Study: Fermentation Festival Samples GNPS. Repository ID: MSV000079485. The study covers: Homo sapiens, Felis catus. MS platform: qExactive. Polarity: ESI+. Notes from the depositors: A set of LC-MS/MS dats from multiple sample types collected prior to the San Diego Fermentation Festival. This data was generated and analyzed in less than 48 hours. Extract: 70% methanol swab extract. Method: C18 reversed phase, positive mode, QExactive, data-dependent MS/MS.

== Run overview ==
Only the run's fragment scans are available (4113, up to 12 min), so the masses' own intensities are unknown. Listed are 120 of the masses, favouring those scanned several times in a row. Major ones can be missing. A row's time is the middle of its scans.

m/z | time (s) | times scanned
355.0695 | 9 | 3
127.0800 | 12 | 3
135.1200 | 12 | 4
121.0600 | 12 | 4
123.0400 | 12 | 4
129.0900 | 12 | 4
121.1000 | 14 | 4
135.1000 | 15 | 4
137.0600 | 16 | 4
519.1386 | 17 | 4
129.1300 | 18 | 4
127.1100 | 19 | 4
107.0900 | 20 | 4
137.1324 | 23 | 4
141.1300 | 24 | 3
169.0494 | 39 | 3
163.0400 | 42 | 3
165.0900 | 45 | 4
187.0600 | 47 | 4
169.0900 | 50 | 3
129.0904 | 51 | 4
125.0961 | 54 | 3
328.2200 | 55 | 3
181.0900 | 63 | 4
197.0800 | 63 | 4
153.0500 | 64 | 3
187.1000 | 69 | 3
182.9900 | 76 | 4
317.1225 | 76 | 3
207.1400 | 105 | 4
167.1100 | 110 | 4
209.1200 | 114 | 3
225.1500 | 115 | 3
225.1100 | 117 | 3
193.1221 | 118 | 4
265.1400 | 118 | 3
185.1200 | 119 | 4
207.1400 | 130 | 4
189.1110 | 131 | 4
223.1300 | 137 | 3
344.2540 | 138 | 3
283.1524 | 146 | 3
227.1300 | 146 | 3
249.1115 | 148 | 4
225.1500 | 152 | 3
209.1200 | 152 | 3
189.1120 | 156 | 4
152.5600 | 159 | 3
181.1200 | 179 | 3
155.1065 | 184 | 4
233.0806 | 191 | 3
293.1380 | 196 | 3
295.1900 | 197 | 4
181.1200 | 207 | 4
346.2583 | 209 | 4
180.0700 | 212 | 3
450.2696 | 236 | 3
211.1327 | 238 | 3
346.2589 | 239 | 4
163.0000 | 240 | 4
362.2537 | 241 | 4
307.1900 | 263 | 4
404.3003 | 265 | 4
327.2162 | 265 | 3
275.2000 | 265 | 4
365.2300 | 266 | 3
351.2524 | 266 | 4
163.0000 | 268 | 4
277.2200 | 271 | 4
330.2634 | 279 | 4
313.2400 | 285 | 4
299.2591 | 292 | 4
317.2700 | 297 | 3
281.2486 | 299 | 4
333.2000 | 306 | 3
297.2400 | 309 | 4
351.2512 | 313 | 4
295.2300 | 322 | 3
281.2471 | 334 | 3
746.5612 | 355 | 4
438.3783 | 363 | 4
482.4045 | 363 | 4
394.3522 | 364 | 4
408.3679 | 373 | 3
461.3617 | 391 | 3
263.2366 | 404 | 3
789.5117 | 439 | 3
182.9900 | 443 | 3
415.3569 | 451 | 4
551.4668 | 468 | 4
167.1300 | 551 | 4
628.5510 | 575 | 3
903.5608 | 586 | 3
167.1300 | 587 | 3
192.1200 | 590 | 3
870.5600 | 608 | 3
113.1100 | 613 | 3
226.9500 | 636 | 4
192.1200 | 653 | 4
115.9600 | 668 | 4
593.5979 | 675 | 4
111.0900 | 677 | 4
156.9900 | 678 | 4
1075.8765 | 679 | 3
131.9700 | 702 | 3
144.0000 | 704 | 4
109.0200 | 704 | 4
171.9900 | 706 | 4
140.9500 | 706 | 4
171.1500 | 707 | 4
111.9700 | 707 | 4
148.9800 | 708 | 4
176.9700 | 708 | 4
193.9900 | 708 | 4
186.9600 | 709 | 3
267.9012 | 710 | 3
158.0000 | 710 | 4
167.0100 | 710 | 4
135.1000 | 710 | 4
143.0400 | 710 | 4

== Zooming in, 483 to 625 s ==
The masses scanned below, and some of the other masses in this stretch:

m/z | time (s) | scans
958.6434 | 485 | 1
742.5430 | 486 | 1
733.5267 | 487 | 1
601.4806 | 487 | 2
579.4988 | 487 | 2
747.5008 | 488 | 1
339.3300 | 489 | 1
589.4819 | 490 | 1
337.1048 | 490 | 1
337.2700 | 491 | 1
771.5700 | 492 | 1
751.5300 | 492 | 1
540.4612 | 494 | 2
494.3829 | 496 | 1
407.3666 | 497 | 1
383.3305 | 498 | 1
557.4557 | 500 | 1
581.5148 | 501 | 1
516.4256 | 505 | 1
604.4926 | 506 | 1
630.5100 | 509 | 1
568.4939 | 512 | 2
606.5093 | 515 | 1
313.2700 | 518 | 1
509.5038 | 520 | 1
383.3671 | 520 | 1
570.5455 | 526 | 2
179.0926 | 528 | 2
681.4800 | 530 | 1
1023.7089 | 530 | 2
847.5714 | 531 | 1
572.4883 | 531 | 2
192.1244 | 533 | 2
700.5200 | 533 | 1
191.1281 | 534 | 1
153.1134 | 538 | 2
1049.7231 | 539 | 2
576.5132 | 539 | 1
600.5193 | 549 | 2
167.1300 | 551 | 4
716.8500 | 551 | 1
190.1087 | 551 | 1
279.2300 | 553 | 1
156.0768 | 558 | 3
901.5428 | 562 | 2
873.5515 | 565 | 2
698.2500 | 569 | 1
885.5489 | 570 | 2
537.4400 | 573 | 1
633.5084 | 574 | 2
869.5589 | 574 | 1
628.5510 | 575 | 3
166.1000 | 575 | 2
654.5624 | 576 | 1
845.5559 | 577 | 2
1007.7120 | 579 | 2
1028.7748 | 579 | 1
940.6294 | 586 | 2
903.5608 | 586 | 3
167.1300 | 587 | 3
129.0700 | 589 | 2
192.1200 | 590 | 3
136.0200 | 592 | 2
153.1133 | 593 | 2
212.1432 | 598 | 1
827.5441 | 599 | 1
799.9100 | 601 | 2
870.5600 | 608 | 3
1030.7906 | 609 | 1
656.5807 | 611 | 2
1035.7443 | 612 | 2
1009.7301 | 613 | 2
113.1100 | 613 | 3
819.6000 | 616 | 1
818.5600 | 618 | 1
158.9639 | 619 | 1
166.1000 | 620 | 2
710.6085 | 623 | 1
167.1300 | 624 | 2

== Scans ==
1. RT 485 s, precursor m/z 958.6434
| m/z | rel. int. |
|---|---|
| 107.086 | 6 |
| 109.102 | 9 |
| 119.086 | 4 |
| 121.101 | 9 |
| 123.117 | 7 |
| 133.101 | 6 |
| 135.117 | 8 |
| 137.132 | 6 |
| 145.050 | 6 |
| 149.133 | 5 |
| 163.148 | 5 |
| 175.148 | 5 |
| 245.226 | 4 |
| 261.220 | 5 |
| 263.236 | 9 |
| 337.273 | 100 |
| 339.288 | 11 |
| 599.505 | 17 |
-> digalactosyldiacylglycerol; DGDG 18:2_18:2; C51H88O15; [M+NH4]+. Double-bond positions are not determined.
Assigned peaks: 107.086: C8H11+; 109.102: C8H13+; 119.086: C9H11+; 123.117: C9H15+; 133.101: C10H13+; 135.117: C10H15+; 137.132: C10H17+; 145.050: C6H9O4+; 149.133: C11H17+; 163.148: C12H19+; 175.148: C13H19+; 245.226: C18H29+; 261.220: C18H29O+; 263.236: C18H31O+; 337.273: C21H37O3+; 339.288: C21H39O3+; 599.505: C39H67O4+

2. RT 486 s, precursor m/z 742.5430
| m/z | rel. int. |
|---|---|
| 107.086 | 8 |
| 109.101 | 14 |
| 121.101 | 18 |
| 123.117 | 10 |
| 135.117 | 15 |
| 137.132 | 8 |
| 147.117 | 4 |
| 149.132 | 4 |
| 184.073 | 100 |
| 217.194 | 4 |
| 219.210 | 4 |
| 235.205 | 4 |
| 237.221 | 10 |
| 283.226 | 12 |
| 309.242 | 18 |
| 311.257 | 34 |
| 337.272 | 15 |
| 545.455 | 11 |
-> Fragments are those of a monogalactosyldiacylglycerol. Mass fits MGDG 32:3, C41H72O10, as [M+NH4]+. Only the total of carbons and double bonds is known.
Assigned peaks: 107.086: C8H11+; 109.101: C8H13+; 123.117: C9H15+; 135.117: C10H15+; 137.132: C10H17+; 149.132: C11H17+; 217.194: C16H25+; 219.210: C16H27+; 235.205: C16H27O+; 237.221: C16H29O+; 283.226: C17H31O3+; 309.242: C19H33O3+; 311.257: C19H35O3+; 337.272: C21H37O3+; 545.455: C35H61O4+

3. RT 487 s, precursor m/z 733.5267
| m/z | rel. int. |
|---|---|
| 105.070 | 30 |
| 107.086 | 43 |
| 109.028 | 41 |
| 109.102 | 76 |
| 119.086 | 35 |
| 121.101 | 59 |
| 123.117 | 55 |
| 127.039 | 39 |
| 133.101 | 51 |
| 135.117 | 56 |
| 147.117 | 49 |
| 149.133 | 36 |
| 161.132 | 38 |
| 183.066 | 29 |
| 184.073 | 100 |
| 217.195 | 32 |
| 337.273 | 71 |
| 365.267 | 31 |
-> Low-mass fragments fit 161.132 C12H17+, 149.133 C11H17+, 147.117 C11H15+, 135.117 C10H15+, 133.101 C10H13+, 127.039 C6H7O3+, 123.117 C9H15+, 119.086 C9H11+, 109.102 C8H13+, 109.028 C6H5O2+, 107.086 C8H11+, 105.070 C8H9+. No confident formula. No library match.

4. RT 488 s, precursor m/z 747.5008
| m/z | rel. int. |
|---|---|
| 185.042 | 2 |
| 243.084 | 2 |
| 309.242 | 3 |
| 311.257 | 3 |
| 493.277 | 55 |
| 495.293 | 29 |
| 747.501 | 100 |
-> Appears at about the same time as scan 2, and together they fit one molecule, C41H72O10, as [M+NH4]+ there and [M+Na]+ here. Going by this scan only: No confident formula. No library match.

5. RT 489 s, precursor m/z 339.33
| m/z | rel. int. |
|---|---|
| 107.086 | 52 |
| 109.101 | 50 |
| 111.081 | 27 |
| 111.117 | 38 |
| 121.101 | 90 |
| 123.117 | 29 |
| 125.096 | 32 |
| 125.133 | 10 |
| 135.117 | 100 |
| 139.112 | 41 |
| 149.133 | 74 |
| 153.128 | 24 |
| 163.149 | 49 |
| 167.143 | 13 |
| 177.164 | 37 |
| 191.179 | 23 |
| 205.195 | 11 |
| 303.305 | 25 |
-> Low-mass fragments fit 139.112 C9H15O+, 135.117 C10H15+, 125.133 C9H17+, 125.096 C8H13O+, 123.117 C9H15+, 111.117 C8H15+, 111.081 C7H11O+, 109.101 C8H13+, 107.086 C8H11+. No confident formula. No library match.

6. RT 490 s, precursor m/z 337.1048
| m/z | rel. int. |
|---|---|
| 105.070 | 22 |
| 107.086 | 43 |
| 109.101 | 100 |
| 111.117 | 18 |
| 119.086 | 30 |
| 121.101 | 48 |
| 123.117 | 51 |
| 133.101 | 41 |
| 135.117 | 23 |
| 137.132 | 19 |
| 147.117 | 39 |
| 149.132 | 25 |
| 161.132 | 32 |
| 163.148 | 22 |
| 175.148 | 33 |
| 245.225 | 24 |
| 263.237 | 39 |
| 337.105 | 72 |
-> Low-mass fragments fit 149.132 C11H17+, 147.117 C11H15+, 137.132 C10H17+, 135.117 C10H15+, 133.101 C10H13+, 123.117 C9H15+, 119.086 C9H11+, 111.117 C8H15+, 109.101 C8H13+, 107.086 C8H11+, 105.070 C8H9+. No confident formula. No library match.

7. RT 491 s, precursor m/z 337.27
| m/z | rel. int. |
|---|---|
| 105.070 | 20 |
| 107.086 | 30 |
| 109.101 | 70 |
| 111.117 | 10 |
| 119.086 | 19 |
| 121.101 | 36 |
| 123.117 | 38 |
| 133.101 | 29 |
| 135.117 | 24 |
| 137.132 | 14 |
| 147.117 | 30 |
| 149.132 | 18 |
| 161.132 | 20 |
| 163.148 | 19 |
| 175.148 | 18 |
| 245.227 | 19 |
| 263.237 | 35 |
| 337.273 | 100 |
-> Low-mass fragments fit 137.132 C10H17+, 135.117 C10H15+, 133.101 C10H13+, 123.117 C9H15+, 119.086 C9H11+, 111.117 C8H15+, 109.101 C8H13+, 107.086 C8H11+, 105.070 C8H9+. No confident formula. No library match.

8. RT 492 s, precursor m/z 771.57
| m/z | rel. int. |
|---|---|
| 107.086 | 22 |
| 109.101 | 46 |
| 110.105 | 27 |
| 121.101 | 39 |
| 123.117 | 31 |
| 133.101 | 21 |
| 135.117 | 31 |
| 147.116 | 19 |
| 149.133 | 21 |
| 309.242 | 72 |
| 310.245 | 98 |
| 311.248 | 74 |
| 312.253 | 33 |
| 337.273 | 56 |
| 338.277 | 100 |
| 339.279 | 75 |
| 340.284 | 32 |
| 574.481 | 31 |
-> Low-mass fragments fit 149.133 C11H17+, 147.116 C11H15+, 135.117 C10H15+, 133.101 C10H13+, 123.117 C9H15+, 109.101 C8H13+, 107.086 C8H11+. No confident formula. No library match.

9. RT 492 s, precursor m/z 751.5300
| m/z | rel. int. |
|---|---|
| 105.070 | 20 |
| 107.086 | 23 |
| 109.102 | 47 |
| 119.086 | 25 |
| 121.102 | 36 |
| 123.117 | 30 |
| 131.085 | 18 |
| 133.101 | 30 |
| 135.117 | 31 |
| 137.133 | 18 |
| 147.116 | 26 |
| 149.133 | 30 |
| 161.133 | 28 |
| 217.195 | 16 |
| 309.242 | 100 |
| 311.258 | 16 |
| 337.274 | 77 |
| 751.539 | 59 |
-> Low-mass fragments fit 161.133 C12H17+, 149.133 C11H17+, 147.116 C11H15+, 137.133 C10H17+, 135.117 C10H15+, 133.101 C10H13+, 131.085 C10H11+, 123.117 C9H15+, 119.086 C9H11+, 109.102 C8H13+, 107.086 C8H11+, 105.070 C8H9+. No confident formula. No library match.

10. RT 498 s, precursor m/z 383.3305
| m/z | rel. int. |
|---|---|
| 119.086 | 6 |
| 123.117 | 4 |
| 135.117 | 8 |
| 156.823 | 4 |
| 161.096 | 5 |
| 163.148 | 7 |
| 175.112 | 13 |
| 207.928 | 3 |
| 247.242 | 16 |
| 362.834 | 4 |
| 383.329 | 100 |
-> Low-mass fragments fit 163.148 C12H19+, 135.117 C10H15+, 123.117 C9H15+. No confident formula. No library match.

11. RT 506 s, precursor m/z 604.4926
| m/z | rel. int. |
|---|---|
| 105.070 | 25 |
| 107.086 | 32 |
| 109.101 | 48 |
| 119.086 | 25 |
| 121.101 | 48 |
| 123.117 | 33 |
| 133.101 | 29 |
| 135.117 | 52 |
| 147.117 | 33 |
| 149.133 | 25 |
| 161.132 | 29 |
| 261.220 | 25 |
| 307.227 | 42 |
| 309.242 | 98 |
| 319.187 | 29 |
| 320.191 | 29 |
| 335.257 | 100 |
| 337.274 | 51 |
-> Level 3: DG 34:5 | C37H62O5 | [M+NH4]+. Only the total of carbons and double bonds is known.
Assigned peaks: 105.070: C8H9+; 107.086: C8H11+; 109.101: C8H13+; 119.086: C9H11+; 123.117: C9H15+; 133.101: C10H13+; 135.117: C10H15+; 147.117: C11H15+; 149.133: C11H17+; 161.132: C12H17+; 261.220: C18H29O+; 307.227: C19H31O3+; 309.242: C19H33O3+; 335.257: C21H35O3+; 337.274: C21H37O3+

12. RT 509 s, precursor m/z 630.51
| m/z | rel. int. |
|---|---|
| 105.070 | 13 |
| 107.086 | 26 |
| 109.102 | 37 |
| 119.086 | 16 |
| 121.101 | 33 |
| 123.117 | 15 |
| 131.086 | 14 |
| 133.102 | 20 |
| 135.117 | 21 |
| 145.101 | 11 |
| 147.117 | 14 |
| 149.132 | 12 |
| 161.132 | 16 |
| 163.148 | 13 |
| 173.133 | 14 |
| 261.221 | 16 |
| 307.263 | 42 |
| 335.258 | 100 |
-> [M+NH4]+ of DG 18:3_18:3, C39H64O5 (rule-based lipid annotation). Chain lengths come from the fragments; sn-positions and double-bond positions are open.
Assigned peaks: 105.070: C8H9+; 107.086: C8H11+; 109.102: C8H13+; 119.086: C9H11+; 123.117: C9H15+; 131.086: C10H11+; 133.102: C10H13+; 135.117: C10H15+; 145.101: C11H13+; 147.117: C11H15+; 149.132: C11H17+; 161.132: C12H17+; 163.148: C12H19+; 173.133: C13H17+; 261.221: C18H29O+; 307.263: C20H35O2+; 335.258: C21H35O3+

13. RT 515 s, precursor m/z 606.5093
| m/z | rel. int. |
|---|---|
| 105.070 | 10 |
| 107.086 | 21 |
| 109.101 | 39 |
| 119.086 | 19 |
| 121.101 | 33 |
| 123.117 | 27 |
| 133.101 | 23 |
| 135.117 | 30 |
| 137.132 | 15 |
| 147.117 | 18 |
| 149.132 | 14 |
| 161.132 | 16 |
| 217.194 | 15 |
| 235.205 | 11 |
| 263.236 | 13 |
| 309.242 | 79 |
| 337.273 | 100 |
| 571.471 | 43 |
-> Level 3: DG 16:2_18:2 | C37H64O5 | [M+NH4]+.
Assigned peaks: 105.070: C8H9+; 107.086: C8H11+; 109.101: C8H13+; 119.086: C9H11+; 123.117: C9H15+; 133.101: C10H13+; 135.117: C10H15+; 137.132: C10H17+; 147.117: C11H15+; 149.132: C11H17+; 161.132: C12H17+; 217.194: C16H25+; 235.205: C16H27O+; 263.236: C18H31O+; 309.242: C19H33O3+; 337.273: C21H37O3+; 571.471: C37H63O4+

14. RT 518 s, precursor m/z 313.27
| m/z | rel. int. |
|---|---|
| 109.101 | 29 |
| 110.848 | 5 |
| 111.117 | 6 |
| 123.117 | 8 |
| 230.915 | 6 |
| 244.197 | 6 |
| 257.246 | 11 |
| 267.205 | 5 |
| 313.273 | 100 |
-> Low-mass fragments fit 111.117 C8H15+, 109.101 C8H13+. No confident formula. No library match.

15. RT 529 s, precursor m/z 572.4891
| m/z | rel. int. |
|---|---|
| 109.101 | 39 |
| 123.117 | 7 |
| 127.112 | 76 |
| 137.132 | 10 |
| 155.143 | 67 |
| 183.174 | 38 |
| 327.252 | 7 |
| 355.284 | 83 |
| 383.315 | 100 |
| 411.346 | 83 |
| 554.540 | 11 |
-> [M+NH4]+ of TG 30:0, C33H62O6 (rule-based lipid annotation). Only the total of carbons and double bonds is known.
Assigned peaks: 109.101: C8H13+; 123.117: C9H15+; 127.112: C8H15O+; 137.132: C10H17+; 155.143: C10H19O+; 183.174: C12H23O+; 327.252: C19H35O4+; 355.284: C21H39O4+; 383.315: C23H43O4+; 411.346: C25H47O4+

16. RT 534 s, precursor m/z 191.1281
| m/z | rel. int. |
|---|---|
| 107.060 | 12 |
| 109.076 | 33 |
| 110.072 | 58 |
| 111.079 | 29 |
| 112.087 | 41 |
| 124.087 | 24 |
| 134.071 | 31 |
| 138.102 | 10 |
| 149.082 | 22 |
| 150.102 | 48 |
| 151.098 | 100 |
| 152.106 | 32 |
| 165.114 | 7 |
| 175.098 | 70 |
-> Low-mass fragments fit 151.098 C7H11N4+, 150.102 C8H12N3+, 138.102 C7H12N3+, 134.071 C7H8N3+, 109.076 C6H9N2+, 107.060 C6H7N2+. No confident formula. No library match.

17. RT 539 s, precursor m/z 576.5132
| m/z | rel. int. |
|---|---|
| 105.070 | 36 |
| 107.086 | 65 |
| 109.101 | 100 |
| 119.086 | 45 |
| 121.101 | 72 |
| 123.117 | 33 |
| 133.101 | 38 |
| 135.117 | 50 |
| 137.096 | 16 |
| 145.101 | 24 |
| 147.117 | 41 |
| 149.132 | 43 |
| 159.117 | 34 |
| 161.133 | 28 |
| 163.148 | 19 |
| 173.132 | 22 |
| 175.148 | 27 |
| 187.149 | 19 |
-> Low-mass fragments fit 173.132 C13H17+, 163.148 C12H19+, 161.133 C12H17+, 159.117 C12H15+, 149.132 C11H17+, 147.117 C11H15+, 145.101 C11H13+, 137.096 C9H13O+, 135.117 C10H15+, 133.101 C10H13+, 123.117 C9H15+, 119.086 C9H11+, 109.101 C8H13+, 107.086 C8H11+, 105.070 C8H9+. No confident formula. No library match.

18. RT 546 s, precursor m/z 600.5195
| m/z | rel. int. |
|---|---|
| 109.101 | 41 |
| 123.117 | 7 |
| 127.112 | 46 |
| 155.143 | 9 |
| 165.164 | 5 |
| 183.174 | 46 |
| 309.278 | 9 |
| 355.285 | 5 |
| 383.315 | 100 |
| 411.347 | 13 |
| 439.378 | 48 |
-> Level 3: TG 32:0 | C35H66O6 | [M+NH4]+. Only the total of carbons and double bonds is known.
Assigned peaks: 109.101: C8H13+; 123.117: C9H15+; 127.112: C8H15O+; 155.143: C10H19O+; 165.164: C12H21+; 183.174: C12H23O+; 309.278: C20H37O2+; 355.285: C21H39O4+; 383.315: C23H43O4+; 411.347: C25H47O4+; 439.378: C27H51O4+

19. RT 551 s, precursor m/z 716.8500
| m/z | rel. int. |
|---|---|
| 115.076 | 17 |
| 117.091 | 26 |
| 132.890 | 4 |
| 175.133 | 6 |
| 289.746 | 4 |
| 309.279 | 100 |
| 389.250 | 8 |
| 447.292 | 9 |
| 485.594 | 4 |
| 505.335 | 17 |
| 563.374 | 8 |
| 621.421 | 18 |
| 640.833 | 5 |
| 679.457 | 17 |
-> Low-mass fragments fit 117.091 C6H13O2+, 115.076 C6H11O2+. No confident formula. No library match.

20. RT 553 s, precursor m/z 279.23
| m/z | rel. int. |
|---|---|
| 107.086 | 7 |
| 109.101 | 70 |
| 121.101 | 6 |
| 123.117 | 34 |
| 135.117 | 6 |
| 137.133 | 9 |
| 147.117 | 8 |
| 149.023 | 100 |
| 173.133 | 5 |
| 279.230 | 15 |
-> Low-mass fragments fit 147.117 C11H15+, 137.133 C10H17+, 135.117 C10H15+, 123.117 C9H15+. No confident formula. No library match.

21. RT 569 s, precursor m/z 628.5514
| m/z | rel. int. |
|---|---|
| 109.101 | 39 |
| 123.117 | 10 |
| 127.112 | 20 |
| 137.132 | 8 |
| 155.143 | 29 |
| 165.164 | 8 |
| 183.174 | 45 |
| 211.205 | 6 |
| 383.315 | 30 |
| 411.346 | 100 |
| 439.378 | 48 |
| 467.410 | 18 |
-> triacylglycerol; TG 34:0; C37H70O6; [M+NH4]+. Only the total of carbons and double bonds is known.
Assigned peaks: 109.101: C8H13+; 123.117: C9H15+; 127.112: C8H15O+; 137.132: C10H17+; 155.143: C10H19O+; 165.164: C12H21+; 183.174: C12H23O+; 211.205: C14H27O+; 383.315: C23H43O4+; 411.346: C25H47O4+; 439.378: C27H51O4+; 467.410: C29H55O4+

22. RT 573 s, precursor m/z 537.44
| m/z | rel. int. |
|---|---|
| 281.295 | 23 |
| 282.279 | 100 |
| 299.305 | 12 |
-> No confident formula. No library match.

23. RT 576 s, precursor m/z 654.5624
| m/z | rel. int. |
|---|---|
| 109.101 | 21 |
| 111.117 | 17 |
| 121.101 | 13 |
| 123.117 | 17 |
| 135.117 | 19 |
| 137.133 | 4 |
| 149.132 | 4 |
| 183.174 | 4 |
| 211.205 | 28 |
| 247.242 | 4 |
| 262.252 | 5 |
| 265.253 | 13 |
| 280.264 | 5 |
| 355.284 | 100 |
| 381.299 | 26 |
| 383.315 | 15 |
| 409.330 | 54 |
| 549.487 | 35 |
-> Low-mass fragments fit 135.117 C10H15+, 123.117 C9H15+, 111.117 C8H15+, 109.101 C8H13+. No confident formula. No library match.

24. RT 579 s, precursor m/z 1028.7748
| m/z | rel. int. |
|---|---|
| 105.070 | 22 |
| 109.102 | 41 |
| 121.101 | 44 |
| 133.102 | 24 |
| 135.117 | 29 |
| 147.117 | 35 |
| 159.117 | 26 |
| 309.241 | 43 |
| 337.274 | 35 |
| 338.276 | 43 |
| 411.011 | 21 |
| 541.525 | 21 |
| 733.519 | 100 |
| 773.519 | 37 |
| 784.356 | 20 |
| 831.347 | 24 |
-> Low-mass fragments fit 159.117 C12H15+, 147.117 C11H15+, 135.117 C10H15+, 133.102 C10H13+, 109.102 C8H13+, 105.070 C8H9+. No confident formula. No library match.

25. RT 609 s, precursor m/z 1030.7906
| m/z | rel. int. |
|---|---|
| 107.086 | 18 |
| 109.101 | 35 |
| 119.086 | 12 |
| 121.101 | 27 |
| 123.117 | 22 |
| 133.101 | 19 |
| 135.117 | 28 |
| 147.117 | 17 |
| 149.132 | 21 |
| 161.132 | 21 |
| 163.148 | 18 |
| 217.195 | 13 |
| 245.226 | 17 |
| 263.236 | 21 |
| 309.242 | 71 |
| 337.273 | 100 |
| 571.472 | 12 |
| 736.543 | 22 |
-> Low-mass fragments fit 163.148 C12H19+, 161.132 C12H17+, 149.132 C11H17+, 147.117 C11H15+, 135.117 C10H15+, 133.101 C10H13+, 123.117 C9H15+, 119.086 C9H11+, 109.101 C8H13+, 107.086 C8H11+. No confident formula. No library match.

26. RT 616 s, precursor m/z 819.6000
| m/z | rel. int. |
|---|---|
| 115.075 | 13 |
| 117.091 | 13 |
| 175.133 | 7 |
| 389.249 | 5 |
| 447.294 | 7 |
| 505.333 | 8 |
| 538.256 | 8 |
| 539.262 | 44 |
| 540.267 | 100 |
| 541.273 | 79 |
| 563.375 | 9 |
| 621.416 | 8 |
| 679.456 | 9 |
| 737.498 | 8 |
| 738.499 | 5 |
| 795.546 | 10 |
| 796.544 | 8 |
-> Low-mass fragments fit 117.091 C6H13O2+, 115.075 C6H11O2+. No confident formula. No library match.

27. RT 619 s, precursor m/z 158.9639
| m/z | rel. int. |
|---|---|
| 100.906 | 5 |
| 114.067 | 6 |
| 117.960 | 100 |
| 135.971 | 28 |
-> Likely salt cluster ion.

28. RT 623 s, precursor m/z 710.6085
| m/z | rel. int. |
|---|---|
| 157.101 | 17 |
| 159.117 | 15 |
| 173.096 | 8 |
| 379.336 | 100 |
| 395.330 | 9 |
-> Low-mass fragments fit 159.117 C12H15+, 157.101 C12H13+. No confident formula. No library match.

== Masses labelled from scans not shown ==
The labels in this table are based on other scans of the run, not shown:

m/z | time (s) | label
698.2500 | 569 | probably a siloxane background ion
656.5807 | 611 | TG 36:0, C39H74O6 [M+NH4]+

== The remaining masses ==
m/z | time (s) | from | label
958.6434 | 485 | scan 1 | DGDG 18:2_18:2, C51H88O15 [M+NH4]+
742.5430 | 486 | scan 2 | MGDG 32:3, C41H72O10 [M+NH4]+
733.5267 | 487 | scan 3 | unlabelled
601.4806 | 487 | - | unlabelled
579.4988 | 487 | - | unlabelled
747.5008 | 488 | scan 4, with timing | probably [M+Na]+ of the molecule that gives 742.5430 (MGDG 32:3)
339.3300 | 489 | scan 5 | unlabelled
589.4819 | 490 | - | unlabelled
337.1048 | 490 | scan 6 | unlabelled
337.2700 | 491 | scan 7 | unlabelled
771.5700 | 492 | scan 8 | unlabelled
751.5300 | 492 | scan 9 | unlabelled
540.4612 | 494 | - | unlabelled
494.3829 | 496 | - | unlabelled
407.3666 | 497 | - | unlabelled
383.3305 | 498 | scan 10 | unlabelled
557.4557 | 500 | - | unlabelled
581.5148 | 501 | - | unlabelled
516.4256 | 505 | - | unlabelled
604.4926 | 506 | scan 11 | DG 34:5, C37H62O5 [M+NH4]+
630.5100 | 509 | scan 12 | DG 18:3_18:3, C39H64O5 [M+NH4]+
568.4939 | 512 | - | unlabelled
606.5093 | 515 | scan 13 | DG 16:2_18:2, C37H64O5 [M+NH4]+
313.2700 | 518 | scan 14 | unlabelled
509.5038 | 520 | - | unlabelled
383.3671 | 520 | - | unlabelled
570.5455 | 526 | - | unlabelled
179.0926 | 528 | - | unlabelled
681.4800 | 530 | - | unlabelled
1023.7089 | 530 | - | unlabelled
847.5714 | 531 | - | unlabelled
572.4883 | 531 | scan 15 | TG 30:0, C33H62O6 [M+NH4]+
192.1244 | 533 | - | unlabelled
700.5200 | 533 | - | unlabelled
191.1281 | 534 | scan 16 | unlabelled
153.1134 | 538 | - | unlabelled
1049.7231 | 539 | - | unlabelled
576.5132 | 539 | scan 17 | unlabelled
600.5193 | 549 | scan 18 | TG 32:0, C35H66O6 [M+NH4]+
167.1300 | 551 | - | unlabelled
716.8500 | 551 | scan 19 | unlabelled
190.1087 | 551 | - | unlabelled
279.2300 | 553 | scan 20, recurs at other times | unlabelled (perhaps background, or a peak's tail)
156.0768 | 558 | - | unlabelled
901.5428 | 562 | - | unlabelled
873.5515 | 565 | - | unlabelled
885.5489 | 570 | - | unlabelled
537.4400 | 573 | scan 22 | unlabelled
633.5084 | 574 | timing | probably [M+Na]+ of the molecule that gives 628.5510 (TG 34:0)
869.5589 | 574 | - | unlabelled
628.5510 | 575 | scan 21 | TG 34:0, C37H70O6 [M+NH4]+
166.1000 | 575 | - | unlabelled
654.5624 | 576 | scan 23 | unlabelled
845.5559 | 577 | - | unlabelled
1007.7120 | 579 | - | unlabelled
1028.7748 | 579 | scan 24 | unlabelled
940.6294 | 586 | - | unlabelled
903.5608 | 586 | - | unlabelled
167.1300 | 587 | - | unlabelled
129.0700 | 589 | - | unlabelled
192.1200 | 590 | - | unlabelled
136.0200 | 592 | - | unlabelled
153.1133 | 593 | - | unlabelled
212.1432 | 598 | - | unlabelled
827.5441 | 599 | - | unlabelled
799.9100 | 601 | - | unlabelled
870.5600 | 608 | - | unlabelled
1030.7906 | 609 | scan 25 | unlabelled
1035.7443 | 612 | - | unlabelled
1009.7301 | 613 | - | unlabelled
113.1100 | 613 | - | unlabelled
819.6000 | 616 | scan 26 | unlabelled
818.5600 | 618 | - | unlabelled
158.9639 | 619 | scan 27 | probably a salt cluster ion
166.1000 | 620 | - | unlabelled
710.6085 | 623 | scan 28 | unlabelled
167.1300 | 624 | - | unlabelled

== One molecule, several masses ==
- At 486 s, 2 masses probably come from one molecule, MGDG 32:3 (C41H72O10): 742.5430 [M+NH4]+ and 747.5008 [M+Na]+.
- At 575 s, 2 masses probably come from one molecule, TG 34:0 (C37H70O6): 628.5510 [M+NH4]+ and 633.5084 [M+Na]+.